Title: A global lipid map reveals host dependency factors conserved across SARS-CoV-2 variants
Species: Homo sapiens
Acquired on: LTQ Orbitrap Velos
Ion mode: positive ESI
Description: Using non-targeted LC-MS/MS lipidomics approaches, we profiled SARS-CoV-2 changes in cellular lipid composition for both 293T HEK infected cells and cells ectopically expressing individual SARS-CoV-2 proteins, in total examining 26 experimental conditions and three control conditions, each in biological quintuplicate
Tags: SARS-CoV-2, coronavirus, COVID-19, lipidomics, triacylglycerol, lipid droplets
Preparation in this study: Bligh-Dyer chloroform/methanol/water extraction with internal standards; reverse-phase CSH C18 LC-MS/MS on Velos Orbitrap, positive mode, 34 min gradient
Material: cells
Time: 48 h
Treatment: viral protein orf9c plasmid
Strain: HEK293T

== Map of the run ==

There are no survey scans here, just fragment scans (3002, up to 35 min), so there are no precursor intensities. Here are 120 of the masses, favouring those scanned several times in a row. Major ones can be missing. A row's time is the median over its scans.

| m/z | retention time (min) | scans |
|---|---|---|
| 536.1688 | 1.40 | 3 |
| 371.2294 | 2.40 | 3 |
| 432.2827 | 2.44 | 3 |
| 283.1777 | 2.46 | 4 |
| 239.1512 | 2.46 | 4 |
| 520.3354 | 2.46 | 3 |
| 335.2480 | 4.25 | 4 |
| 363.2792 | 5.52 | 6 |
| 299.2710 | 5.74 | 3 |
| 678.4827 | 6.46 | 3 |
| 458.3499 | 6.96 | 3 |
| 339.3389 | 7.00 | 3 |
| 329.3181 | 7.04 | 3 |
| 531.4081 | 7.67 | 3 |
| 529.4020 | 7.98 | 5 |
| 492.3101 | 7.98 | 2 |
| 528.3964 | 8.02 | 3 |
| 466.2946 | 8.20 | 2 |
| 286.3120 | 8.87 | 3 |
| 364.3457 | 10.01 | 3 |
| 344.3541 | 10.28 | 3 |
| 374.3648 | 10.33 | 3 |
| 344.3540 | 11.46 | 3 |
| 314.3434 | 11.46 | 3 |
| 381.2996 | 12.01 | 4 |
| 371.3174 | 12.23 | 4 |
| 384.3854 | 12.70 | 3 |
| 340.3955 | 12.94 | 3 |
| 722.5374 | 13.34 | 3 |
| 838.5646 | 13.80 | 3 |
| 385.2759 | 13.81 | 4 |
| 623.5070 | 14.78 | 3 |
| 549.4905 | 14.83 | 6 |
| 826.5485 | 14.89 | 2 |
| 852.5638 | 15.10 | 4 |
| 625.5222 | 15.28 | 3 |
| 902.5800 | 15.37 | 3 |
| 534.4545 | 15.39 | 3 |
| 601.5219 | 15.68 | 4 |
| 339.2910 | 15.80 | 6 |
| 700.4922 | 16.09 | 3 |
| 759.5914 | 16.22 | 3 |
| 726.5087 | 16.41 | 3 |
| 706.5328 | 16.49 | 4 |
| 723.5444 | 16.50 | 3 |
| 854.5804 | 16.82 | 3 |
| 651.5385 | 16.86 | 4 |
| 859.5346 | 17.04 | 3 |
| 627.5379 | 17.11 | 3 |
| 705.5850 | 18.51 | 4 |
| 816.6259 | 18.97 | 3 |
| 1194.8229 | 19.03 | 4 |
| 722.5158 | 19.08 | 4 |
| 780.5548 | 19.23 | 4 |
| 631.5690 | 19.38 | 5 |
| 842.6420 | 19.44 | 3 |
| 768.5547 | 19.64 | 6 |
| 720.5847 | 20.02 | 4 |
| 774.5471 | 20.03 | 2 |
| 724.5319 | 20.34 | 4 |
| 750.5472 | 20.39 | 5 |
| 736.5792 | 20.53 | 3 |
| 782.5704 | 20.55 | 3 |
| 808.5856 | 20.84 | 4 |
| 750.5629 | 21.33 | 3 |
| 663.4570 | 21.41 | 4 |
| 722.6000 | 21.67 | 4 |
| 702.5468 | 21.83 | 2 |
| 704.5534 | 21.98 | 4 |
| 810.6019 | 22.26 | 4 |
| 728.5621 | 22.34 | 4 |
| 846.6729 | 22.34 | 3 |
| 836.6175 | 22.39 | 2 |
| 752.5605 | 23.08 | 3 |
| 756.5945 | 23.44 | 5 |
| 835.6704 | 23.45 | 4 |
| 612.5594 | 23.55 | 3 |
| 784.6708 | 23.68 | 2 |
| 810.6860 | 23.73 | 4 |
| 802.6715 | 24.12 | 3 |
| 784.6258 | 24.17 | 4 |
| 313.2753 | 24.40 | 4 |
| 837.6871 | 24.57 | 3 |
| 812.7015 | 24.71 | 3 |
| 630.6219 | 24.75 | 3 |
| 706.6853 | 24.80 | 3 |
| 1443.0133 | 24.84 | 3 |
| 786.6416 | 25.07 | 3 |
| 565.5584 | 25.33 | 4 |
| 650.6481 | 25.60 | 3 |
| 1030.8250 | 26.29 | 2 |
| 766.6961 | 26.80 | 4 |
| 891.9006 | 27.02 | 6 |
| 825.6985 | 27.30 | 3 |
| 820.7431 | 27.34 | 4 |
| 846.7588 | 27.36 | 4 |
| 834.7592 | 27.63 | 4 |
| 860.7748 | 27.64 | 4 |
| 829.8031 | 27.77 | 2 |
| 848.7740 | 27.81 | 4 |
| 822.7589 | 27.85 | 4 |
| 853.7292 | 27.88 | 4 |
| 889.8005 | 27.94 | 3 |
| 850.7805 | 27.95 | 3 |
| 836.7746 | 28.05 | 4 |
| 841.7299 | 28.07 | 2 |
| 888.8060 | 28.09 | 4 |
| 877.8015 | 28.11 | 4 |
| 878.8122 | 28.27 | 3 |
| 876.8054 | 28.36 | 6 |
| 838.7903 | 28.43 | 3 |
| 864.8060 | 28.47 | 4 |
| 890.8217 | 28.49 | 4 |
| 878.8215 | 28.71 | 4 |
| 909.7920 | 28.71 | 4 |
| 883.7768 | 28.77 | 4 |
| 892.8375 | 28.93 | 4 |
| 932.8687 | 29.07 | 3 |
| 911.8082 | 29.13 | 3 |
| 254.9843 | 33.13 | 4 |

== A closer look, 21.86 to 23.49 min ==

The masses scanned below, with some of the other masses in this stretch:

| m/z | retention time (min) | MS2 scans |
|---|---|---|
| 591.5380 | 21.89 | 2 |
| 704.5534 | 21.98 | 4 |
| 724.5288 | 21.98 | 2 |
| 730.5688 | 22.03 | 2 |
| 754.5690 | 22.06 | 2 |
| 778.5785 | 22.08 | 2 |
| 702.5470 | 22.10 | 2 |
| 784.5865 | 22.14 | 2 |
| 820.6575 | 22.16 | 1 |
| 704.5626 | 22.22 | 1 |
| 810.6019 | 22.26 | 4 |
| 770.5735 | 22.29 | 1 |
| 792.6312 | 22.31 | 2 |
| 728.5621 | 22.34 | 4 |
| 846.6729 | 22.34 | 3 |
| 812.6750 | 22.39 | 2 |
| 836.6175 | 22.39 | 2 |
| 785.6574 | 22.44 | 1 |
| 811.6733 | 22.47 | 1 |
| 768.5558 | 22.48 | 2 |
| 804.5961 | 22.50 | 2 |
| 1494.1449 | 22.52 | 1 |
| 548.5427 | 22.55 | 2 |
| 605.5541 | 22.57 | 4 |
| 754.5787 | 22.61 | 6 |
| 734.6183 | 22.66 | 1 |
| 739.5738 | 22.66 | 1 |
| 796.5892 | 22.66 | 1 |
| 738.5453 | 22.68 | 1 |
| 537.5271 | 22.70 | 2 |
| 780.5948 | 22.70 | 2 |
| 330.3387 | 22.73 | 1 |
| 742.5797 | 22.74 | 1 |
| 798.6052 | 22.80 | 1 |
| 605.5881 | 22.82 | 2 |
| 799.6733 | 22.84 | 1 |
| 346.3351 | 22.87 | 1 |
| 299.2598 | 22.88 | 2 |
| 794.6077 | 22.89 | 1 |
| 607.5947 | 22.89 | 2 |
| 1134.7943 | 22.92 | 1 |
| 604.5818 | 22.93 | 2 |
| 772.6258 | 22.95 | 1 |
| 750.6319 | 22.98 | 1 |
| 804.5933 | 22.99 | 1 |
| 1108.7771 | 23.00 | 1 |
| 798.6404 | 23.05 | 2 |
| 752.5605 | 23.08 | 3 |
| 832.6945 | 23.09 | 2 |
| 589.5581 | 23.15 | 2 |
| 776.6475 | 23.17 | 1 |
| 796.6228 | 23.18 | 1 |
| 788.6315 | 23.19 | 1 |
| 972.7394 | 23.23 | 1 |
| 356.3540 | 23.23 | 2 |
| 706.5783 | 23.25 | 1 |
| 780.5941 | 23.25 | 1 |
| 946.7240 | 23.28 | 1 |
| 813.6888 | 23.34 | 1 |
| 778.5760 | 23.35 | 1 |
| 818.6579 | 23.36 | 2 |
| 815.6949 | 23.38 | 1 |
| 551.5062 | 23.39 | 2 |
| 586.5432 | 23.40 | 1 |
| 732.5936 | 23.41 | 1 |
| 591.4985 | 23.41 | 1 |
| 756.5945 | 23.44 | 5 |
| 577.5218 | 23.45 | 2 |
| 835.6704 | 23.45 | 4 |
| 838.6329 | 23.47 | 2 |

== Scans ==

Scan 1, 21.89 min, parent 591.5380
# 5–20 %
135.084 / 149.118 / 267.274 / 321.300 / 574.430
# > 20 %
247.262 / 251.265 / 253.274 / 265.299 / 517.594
Ion formula probably C38H71O4+. Much of the strong signal is not assigned to this ion.

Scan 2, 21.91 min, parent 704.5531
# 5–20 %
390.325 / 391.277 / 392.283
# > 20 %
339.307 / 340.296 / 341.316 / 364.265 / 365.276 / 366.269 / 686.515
Ion formula C39H77NO7P+; adduct and structure open. What was isolated is the M+2 isotope of that ion.

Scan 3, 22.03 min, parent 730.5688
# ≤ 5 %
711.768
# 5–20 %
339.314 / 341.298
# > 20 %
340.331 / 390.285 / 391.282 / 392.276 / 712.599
Ion formula probably C41H79NO7P+. What was isolated is the M+2 isotope of that ion.

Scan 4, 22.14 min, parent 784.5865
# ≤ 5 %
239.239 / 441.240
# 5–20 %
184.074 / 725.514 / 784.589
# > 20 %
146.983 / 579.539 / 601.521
Ion formula probably C42H84NNaO8P+. (p = 0.63). Likely class: Glycerophospholipids.
Peak assignments:
146.983 = C2H5NaO4P+
441.240 = C21H39NaO6P+
579.539 = C37H71O4+
601.521 = C37H70NaO4+
725.514 = C39H75NaO8P+
784.589 = C42H84NNaO8P+ (precursor)

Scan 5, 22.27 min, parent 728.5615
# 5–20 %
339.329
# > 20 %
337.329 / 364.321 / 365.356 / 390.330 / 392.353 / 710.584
Ion formula probably C41H79NO7P+. A better scan would help confirm this.

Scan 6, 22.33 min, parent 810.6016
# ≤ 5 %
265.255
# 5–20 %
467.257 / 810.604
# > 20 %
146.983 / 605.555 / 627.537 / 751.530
Ion formula C44H86NNaO8P+; adduct and structure open. A better scan would help confirm this. (p = 0.92).
Peak assignments:
146.983 = C2H5NaO4P+
467.257 = C23H41NaO6P+
605.555 = C39H73O4+
751.530 = C41H77NaO8P+
810.604 = C44H86NNaO8P+ (precursor)

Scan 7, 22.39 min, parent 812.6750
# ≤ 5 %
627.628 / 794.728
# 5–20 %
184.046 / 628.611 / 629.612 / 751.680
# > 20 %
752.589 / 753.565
Ion formula probably C47H92N2O6P+. What was isolated is the M+1 isotope of that ion.

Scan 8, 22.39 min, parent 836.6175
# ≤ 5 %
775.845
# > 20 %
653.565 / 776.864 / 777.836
Ion formula probably C46H88NNaO8P+. A better scan would help confirm this. Much of the strong signal is not assigned to this ion.

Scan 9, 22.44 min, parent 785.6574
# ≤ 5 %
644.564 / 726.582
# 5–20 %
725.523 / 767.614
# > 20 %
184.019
Ion formula probably C45H90N2O6P+.

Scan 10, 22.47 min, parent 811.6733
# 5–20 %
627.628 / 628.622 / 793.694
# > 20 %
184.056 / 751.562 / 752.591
Ion formula probably C47H92N2O6P+. A better scan would help confirm this. Much of the strong signal is not assigned to this ion.

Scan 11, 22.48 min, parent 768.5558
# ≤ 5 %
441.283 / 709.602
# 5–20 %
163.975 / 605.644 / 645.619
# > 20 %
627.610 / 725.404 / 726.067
Ion formula C41H80NNaO8P+; adduct and structure open. A better scan would help confirm this. Much of the strong signal is not assigned to this ion.

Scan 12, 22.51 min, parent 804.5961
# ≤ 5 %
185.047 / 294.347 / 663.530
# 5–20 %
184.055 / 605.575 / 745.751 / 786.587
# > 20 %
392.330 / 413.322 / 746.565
Ion formula probably C47H83NO7P+. A better scan would help confirm this. (p = 0.75).
Peak assignments:
392.330 = C21H47NO3P+
413.322 = C31H41+
746.565 = C45H79O6P+•

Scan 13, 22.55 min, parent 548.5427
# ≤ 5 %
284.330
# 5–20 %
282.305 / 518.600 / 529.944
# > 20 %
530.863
Ion formula C36H70NO2+; adduct and structure open. A better scan would help confirm this. Much of the strong signal is not assigned to this ion.

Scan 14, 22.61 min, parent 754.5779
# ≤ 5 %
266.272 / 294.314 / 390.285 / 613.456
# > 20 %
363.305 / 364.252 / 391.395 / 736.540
Ion formula C43H81NO7P+; adduct and structure open. A better scan would help confirm this.

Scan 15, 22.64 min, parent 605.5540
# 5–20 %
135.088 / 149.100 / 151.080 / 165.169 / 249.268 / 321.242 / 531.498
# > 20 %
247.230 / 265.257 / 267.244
Ion formula probably C39H73O4+. Much of the strong signal is not assigned to this ion.

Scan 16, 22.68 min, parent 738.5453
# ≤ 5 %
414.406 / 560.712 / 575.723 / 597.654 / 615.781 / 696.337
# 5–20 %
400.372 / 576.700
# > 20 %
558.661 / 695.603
Ion formula C40H78NNaO7P+; adduct and structure open. A better scan would help confirm this. Much of the strong signal is not assigned to this ion.

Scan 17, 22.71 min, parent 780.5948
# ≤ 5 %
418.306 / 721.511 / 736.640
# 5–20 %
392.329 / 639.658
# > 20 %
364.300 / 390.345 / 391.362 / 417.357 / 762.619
Ion formula probably C45H83NO7P+. A better scan would help confirm this.

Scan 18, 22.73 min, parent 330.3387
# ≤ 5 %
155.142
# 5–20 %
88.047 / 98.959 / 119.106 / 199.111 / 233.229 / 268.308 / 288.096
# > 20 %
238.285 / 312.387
Ion formula probably C20H44NO2+. Much of the strong signal is not assigned to this ion.

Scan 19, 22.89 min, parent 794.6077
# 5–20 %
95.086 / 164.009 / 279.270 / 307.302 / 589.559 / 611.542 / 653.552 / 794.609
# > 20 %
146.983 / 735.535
Tentatively the lipid PC O-36:2 (C44H86NO7P, [M+Na]+). (p = 0.64).
Peak assignments:
95.086 = C7H11+
146.983 = C2H5NaO4P+
164.009 = C2H8NNaO4P+
279.270 = C19H35O+
307.302 = C21H39O+
589.559 = C39H73O3+
735.535 = C41H77NaO7P+
794.609 = C44H86NNaO7P+ (precursor)

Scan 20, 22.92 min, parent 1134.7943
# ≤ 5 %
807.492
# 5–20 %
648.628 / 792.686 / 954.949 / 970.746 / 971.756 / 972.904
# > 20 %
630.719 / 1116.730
Ion formula probably C60H112NO18+. A better scan would help confirm this.

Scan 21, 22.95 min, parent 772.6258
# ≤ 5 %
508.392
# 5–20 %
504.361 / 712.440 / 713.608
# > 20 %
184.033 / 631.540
Appears at about the same time as scan 19, and together they fit one molecule, C44H86NO7P, as [M+Na]+ there and [M+H]+ here. That would make the ion C44H87NO7P+.

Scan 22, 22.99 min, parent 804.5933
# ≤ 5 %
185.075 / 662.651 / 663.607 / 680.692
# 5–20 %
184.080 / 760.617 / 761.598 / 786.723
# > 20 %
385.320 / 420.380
Ion formula probably C47H83NO7P+. A better scan would help confirm this.

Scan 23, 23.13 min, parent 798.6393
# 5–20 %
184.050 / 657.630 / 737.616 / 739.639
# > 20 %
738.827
Ion formula probably C46H89NO7P+. A better scan would help confirm this. Much of the strong signal is not assigned to this ion.

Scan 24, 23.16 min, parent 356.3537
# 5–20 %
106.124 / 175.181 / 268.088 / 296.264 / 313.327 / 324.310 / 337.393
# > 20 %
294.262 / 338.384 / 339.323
Ion formula probably C22H46NO2+. Much of the strong signal is not assigned to this ion.

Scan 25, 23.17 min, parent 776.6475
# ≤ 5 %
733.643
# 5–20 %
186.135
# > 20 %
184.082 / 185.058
Ion formula probably C44H89NO7P+. What was isolated is the M+2 isotope of that ion.

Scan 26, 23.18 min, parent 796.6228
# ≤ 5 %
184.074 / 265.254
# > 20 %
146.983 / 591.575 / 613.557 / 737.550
Ion formula probably C44H88NNaO7P+. (p = 0.80). Likely class: Glycerophospholipids.
Peak assignments:
146.983 = C2H5NaO4P+
591.575 = C39H75O3+
613.557 = C39H74NaO3+
737.550 = C41H79NaO7P+

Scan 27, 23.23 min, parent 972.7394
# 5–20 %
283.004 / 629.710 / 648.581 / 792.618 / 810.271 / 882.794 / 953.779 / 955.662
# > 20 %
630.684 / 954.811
Ion formula probably C54H102NO13+. A better scan would help confirm this.

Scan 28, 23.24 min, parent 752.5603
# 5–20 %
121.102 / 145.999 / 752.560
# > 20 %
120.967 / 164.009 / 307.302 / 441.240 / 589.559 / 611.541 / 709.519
C41H80NNaO7P+; most likely C41H80NO7P as [M+Na]+. No structure assigned. (p = 0.84). Likely class: Glycerophospholipids. A better scan would help confirm this.
Peak assignments:
121.102 = C9H13+
145.999 = C2H6NNaO3P+
164.009 = C2H8NNaO4P+
307.302 = C21H39O+
441.240 = C21H39NaO6P+
589.559 = C39H73O3+
611.541 = C39H72NaO3+
709.519 = C39H75NaO7P+
752.560 = C41H80NNaO7P+ (precursor)

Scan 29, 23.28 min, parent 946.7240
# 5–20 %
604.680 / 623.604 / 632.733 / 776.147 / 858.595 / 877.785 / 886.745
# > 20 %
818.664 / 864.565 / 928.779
Ion formula probably C52H100NO13+. A better scan would help confirm this.

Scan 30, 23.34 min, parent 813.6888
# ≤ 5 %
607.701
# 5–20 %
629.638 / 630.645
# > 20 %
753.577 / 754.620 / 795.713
Ion formula probably C47H94N2O6P+. A better scan would help confirm this. Much of the strong signal is not assigned to this ion.

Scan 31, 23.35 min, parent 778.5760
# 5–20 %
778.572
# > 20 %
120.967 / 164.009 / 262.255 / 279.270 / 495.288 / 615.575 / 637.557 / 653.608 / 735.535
C43H82NNaO7P+; most likely C43H82NO7P as [M+Na]+. No structure assigned. (p = 0.78). Likely class: Glycerophospholipids.
Peak assignments:
164.009 = C2H8NNaO4P+
262.255 = C18H32N+
279.270 = C19H35O+
495.288 = C25H45NaO6P+
615.575 = C41H75O3+
735.535 = C41H77NaO7P+
778.572 = C43H82NNaO7P+ (precursor)

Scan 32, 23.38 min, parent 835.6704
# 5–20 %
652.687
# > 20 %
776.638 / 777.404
Likely the lipid SM 42:2;O2 (C47H93N2O6P, [M+Na]+). A better scan would help confirm this. (p = 0.89).
Peak assignments:
776.638 = C47H87NO5P+

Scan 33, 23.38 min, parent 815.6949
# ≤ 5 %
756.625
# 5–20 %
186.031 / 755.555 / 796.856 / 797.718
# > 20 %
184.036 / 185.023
Ion formula probably C47H94N2O6P+. What was isolated is the M+2 isotope of that ion.

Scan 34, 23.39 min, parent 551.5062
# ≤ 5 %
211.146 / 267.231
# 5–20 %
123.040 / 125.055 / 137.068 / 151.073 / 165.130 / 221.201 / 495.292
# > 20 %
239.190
Ion formula C35H67O4+; adduct and structure open. A better scan would help confirm this. Much of the strong signal is not assigned to this ion.

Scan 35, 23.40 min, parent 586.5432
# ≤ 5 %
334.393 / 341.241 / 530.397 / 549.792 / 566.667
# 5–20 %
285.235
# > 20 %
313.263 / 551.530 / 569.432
Ion formula C35H72NO5+; adduct and structure open. (p = 0.98) Likely class: Glycerolipids. A better scan would help confirm this.

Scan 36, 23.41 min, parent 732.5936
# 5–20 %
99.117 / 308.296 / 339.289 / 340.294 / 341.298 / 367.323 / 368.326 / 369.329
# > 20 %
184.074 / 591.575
Ion formula probably C41H83NO7P+. (p = 0.81). Likely class: Glycerophospholipids.
Peak assignments:
99.117 = C7H15+
184.074 = C5H15NO4P+
308.296 = C20H38NO+
367.323 = C23H43O3+
591.575 = C39H75O3+

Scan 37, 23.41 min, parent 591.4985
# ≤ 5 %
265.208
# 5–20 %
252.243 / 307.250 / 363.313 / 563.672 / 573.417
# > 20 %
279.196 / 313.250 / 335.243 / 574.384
Ion formula probably C35H68NaO5+. This ion alone may not settle the call.

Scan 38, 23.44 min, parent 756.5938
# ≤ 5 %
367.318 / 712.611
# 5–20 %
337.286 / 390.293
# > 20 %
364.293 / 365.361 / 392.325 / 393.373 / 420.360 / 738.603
Ion formula probably C43H83NO7P+.

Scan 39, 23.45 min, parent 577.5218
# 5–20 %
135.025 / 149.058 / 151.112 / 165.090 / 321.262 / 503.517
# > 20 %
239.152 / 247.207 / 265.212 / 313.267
Ion formula probably C37H69O4+. A better scan would help confirm this. Much of the strong signal is not assigned to this ion.

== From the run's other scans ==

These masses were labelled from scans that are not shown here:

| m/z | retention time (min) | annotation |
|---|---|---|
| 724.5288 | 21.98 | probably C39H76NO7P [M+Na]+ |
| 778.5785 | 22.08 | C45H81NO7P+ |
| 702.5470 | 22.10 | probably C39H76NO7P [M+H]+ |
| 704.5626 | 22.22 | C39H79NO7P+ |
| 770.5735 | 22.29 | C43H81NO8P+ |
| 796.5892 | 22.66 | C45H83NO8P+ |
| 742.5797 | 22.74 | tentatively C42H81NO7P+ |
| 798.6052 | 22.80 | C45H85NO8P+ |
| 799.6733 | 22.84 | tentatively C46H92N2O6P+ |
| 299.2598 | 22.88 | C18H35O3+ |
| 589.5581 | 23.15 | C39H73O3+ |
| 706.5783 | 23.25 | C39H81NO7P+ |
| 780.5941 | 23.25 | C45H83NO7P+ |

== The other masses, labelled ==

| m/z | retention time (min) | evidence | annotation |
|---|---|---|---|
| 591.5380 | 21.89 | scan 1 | tentatively C38H71O4+ (the spectrum may be mixed) |
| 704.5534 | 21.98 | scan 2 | perhaps an isotope peak of C39H77NO7P+ |
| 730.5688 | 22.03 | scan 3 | perhaps an isotope peak of C41H79NO7P+ |
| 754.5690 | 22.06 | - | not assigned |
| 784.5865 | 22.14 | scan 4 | tentatively C42H84NNaO8P+ |
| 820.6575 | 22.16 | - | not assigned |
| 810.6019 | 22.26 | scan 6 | probably C44H86NNaO8P+ |
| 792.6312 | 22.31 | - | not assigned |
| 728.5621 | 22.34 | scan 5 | tentatively C41H79NO7P+ |
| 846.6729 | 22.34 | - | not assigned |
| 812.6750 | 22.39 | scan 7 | perhaps an isotope peak of C47H92N2O6P+ |
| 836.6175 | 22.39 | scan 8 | tentatively C46H88NNaO8P+ (the spectrum may be mixed) |
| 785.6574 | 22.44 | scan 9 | tentatively C45H90N2O6P+ |
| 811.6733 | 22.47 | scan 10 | tentatively C47H92N2O6P+ (the spectrum may be mixed) |
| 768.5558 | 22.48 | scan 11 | probably C41H80NNaO8P+ (the spectrum may be mixed) |
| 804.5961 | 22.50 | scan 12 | tentatively C47H83NO7P+ |
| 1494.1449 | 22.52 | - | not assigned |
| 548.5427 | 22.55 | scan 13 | probably C36H70NO2+ (the spectrum may be mixed) |
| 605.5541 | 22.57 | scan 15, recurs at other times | tentatively C39H73O4+ (the spectrum may be mixed) (perhaps background, or a peak's tail) |
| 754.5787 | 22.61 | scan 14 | probably C43H81NO7P+ |
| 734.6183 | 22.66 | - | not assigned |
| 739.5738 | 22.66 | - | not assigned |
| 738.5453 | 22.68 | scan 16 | probably C40H78NNaO7P+ (the spectrum may be mixed) |
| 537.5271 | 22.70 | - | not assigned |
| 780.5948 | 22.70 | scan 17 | tentatively C45H83NO7P+ |
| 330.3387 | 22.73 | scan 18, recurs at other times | tentatively C20H44NO2+ (the spectrum may be mixed) (perhaps background, or a peak's tail) |
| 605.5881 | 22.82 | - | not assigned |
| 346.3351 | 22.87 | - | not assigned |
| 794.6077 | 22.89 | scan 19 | tentatively PC O-36:2, C44H86NO7P [M+Na]+ |
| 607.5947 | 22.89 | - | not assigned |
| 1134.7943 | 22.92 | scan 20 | tentatively C60H112NO18+ |
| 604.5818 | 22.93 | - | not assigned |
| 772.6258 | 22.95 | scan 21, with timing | probably [M+H]+ of the molecule that gives 794.6077 (tentatively PC O-36:2) |
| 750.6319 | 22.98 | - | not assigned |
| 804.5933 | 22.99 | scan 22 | tentatively C47H83NO7P+ |
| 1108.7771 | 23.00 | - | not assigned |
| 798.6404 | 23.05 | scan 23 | tentatively C46H89NO7P+ (the spectrum may be mixed) |
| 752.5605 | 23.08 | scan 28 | probably C41H80NO7P [M+Na]+ |
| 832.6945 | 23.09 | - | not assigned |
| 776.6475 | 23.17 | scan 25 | perhaps an isotope peak of C44H89NO7P+ |
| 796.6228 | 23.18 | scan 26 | tentatively C44H88NNaO7P+ |
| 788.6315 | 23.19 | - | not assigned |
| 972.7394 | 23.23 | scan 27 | tentatively C54H102NO13+ |
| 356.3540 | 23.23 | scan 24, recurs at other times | tentatively C22H46NO2+ (the spectrum may be mixed) (perhaps background, or a peak's tail) |
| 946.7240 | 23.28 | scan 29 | tentatively C52H100NO13+ |
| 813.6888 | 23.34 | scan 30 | tentatively C47H94N2O6P+ (the spectrum may be mixed) |
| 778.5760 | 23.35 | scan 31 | probably C43H82NO7P [M+Na]+ |
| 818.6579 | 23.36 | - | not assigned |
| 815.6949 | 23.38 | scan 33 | perhaps an isotope peak of C47H94N2O6P+ |
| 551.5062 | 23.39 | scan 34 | probably C35H67O4+ (the spectrum may be mixed) |
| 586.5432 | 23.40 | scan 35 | probably C35H72NO5+ |
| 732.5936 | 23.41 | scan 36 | tentatively C41H83NO7P+ |
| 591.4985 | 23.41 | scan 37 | tentatively C35H68NaO5+ |
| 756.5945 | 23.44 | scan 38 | tentatively C43H83NO7P+ |
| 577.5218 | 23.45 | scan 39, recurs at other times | tentatively C37H69O4+ (the spectrum may be mixed) (perhaps background, or a peak's tail) |
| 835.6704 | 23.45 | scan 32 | likely SM 42:2;O2, C47H93N2O6P [M+Na]+ |
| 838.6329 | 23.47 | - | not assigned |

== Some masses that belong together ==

- At 22.89 min, 2 masses probably come from one molecule, tentatively PC O-36:2 (C44H86NO7P): 794.6077 [M+Na]+ and 772.6258 [M+H]+.